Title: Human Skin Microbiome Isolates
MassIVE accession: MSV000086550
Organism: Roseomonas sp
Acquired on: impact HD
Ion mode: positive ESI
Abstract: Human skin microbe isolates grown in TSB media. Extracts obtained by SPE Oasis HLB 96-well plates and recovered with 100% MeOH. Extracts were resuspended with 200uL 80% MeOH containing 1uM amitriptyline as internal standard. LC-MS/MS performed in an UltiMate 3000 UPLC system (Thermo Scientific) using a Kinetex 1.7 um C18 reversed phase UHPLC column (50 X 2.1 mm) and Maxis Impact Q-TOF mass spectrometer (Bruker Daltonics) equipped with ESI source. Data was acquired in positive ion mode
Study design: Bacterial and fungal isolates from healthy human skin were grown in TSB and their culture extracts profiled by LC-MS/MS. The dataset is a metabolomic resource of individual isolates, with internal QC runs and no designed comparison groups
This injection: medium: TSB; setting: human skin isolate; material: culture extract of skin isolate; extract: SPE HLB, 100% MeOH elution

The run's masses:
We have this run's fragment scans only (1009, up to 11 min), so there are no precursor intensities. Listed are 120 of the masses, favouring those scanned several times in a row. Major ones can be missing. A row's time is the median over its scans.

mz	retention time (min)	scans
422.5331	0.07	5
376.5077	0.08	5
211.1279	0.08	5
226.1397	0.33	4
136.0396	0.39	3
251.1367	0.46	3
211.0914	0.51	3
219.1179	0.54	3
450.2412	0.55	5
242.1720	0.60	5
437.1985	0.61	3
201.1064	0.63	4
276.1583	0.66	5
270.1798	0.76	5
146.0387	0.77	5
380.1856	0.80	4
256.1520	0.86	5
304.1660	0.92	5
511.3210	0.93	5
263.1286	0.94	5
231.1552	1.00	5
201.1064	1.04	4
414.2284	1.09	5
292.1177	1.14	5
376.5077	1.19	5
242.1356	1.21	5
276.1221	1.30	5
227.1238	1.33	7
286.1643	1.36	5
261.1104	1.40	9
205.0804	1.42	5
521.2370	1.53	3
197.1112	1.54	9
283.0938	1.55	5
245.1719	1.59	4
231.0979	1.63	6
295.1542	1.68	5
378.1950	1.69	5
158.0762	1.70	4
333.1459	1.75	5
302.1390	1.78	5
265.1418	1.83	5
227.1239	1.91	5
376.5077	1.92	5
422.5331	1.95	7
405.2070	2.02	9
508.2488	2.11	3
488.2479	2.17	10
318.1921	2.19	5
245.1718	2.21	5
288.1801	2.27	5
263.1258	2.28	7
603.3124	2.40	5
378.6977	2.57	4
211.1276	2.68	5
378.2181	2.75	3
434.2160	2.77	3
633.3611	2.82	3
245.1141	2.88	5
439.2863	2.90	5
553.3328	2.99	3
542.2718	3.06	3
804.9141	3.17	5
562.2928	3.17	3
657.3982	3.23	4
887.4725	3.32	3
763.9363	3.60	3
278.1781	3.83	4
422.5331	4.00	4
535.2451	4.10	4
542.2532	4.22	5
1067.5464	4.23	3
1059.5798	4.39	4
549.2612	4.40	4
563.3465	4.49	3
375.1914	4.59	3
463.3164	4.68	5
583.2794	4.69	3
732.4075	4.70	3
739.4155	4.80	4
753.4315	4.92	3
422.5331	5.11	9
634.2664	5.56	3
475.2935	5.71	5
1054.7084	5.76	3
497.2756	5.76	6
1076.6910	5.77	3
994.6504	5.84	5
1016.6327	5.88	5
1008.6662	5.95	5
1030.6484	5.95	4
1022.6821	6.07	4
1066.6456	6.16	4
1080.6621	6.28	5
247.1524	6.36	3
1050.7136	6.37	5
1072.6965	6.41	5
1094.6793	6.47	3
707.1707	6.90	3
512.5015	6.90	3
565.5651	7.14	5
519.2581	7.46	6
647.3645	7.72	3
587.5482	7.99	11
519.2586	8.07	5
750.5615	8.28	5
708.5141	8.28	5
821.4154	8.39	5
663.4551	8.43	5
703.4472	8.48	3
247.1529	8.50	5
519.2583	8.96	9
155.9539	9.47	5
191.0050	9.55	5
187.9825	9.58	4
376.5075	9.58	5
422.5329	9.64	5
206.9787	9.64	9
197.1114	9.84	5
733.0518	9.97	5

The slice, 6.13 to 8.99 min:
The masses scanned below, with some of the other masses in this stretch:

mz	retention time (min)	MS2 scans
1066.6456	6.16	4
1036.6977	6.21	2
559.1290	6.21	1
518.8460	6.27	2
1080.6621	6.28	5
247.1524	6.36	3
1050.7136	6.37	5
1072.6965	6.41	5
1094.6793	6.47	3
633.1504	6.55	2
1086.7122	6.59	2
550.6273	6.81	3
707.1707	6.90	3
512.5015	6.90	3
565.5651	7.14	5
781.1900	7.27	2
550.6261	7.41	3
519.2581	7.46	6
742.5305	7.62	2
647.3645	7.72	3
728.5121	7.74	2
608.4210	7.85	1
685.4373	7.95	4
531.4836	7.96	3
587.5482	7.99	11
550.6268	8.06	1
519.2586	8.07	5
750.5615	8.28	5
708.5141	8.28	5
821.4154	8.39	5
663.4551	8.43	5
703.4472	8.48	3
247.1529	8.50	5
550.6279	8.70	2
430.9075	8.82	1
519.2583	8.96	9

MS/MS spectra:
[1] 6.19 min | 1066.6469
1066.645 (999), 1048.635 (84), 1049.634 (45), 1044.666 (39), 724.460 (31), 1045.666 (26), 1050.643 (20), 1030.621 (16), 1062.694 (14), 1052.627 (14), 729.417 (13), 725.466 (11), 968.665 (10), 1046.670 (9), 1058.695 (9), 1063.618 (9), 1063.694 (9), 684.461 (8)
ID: Mass differences fit H2O to 1048.635, 2 H2O to 1030.621.

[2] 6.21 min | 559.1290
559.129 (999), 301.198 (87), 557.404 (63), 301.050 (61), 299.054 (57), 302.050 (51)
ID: Ion formula probably C26H25ClN6NaO3S+. A better scan would help confirm this.
Candidates for C26H25ClN6O3S [M+Na]+, with the chance of each:
  N#CCCN(C1CCCC1)S(=O)(=O)c1ccc(Nc2ncc3c(n2)-c2ccc(Cl)cc2NC(=O)C3)cc1 0.08
  [C-]#[N+]CCN(C1CCCC1)S(=O)(=O)c1ccc(Nc2ncc3c(n2)-c2ccc(Cl)cc2NC(=O)C3)cc1 0.03
  not listed 0.89

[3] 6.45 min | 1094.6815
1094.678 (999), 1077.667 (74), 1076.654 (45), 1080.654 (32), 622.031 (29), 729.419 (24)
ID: Ion formula probably C58H92N7O13+. A better scan would help confirm this.

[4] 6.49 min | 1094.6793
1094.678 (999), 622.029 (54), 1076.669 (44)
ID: Mass differences fit H2O to 1076.669. Ion formula probably C58H92N7O13+. A better scan would help confirm this.

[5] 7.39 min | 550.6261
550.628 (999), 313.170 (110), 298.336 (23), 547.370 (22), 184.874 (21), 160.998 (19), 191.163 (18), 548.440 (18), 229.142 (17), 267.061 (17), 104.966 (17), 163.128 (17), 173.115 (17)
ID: Reads as inorganic or metal-containing ion. A better scan would help confirm this.

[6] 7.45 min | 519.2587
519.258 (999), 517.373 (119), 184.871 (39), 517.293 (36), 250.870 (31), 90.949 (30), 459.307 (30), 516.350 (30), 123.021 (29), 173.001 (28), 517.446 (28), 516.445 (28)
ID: Ion formula probably C27H34F3N4O3+. A better scan would help confirm this.

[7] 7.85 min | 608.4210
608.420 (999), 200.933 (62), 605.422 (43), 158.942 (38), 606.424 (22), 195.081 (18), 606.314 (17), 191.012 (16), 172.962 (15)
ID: Ion formula probably C31H64NO6P2+. A better scan would help confirm this.

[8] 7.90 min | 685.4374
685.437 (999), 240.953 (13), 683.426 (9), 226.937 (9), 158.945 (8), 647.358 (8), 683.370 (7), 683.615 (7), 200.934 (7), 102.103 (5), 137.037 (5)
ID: Composition C42H63NaO4P+; not identified further. This ion alone may not settle the call.

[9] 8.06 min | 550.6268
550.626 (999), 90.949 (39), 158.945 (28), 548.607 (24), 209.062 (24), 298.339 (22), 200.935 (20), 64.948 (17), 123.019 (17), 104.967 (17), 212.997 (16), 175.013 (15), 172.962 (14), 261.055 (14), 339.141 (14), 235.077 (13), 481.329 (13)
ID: Reads as inorganic or metal-containing ion. A better scan would help confirm this.

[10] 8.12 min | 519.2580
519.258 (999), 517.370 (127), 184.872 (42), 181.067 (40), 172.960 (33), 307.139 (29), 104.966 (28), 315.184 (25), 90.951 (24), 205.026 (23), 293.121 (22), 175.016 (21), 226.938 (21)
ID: Ion formula probably C27H34F3N4O3+. A better scan would help confirm this.

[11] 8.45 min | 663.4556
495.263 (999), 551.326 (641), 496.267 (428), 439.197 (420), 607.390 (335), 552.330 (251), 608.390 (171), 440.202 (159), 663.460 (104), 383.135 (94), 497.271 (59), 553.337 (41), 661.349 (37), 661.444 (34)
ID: Mass differences fit C4H8 to 607.390. Composition C42H64O4P+; not identified further. A better scan would help confirm this.

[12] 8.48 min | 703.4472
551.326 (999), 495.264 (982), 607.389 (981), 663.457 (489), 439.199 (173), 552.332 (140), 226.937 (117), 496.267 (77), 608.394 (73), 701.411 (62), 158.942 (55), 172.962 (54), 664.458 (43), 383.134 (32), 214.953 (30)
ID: Ion formula probably C42H65NaO5P+.

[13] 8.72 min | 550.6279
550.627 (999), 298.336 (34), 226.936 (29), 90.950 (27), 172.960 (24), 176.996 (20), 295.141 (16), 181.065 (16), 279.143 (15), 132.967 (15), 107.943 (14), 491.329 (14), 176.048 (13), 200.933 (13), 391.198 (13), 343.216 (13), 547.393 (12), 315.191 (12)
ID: Reads as inorganic or metal-containing ion. A better scan would help confirm this.

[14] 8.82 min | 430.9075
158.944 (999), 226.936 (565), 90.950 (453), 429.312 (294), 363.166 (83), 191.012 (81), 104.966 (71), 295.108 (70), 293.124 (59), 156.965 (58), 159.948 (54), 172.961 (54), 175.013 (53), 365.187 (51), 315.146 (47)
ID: Reads as inorganic or metal-containing ion.

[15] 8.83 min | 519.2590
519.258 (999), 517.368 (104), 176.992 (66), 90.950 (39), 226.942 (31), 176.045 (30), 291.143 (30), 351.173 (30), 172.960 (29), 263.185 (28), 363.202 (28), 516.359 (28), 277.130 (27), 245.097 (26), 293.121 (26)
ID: Ion formula probably C27H34F3N4O3+. A better scan would help confirm this.

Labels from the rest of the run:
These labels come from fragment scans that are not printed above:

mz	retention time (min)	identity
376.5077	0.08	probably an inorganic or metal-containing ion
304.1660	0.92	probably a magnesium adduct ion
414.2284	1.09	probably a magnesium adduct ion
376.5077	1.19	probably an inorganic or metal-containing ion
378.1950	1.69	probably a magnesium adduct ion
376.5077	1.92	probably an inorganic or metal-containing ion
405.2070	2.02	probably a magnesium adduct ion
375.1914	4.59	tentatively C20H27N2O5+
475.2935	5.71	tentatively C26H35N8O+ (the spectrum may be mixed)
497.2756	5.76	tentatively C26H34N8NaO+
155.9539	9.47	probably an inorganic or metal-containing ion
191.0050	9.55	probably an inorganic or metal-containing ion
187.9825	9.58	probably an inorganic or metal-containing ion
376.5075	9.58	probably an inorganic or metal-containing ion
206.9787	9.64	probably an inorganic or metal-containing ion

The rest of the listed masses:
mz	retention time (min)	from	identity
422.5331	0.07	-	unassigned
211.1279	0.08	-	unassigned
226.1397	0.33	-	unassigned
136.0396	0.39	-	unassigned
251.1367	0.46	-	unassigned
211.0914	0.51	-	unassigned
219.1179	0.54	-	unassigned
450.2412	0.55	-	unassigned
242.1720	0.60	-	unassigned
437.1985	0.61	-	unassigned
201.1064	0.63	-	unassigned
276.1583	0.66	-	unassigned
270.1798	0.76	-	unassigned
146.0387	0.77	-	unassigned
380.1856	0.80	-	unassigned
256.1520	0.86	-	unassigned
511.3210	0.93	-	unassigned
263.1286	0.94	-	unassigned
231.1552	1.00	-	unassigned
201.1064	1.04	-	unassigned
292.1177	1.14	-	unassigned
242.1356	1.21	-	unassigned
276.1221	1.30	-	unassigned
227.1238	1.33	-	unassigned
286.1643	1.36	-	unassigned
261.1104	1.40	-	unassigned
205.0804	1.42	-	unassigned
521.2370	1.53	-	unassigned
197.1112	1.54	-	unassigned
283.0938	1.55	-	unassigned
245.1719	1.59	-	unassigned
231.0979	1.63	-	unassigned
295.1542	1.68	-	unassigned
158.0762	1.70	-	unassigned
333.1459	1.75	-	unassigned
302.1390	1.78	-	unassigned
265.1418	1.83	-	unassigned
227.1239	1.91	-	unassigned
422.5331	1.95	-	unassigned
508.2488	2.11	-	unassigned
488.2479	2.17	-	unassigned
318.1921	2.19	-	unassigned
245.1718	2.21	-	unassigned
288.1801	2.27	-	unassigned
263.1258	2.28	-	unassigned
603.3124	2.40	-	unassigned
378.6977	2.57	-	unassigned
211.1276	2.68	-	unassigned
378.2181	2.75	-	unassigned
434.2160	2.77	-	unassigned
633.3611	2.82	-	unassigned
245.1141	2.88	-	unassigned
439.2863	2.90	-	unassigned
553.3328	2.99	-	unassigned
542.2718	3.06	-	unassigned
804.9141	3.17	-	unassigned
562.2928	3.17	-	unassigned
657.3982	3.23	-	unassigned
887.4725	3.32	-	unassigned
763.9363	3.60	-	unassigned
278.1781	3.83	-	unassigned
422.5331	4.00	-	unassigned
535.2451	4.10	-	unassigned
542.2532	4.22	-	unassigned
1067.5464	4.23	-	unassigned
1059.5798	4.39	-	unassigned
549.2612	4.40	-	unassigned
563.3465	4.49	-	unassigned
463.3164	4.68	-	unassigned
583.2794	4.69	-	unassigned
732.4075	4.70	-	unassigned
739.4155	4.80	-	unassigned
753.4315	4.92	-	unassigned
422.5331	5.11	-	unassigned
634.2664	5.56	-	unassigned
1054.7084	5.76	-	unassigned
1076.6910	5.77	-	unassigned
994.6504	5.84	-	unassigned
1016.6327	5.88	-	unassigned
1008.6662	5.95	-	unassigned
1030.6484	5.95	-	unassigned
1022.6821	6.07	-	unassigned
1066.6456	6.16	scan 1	unassigned
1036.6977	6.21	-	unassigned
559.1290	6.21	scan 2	tentatively C26H25ClN6NaO3S+
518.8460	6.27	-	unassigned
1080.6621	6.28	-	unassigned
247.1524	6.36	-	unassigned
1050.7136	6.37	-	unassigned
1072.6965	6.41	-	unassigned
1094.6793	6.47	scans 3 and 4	tentatively C58H92N7O13+
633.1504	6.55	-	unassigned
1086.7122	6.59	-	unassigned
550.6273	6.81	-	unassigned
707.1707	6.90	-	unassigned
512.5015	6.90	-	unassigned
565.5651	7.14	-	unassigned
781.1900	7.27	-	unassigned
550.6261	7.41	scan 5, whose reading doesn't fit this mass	unassigned
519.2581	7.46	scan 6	tentatively C27H34F3N4O3+
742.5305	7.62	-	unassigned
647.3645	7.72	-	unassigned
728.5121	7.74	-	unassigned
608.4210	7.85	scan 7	tentatively C31H64NO6P2+
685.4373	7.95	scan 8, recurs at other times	probably C42H63NaO4P+ (perhaps background, or a peak's tail)
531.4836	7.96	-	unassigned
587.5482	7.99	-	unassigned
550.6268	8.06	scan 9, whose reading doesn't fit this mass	unassigned
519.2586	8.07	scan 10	tentatively C27H34F3N4O3+
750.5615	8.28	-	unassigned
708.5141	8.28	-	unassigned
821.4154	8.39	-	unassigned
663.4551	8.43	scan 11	probably C42H64O4P+
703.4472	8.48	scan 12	tentatively C42H65NaO5P+
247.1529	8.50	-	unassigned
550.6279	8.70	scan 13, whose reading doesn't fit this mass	unassigned
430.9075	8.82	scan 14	probably an inorganic or metal-containing ion
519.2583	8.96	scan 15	tentatively C27H34F3N4O3+
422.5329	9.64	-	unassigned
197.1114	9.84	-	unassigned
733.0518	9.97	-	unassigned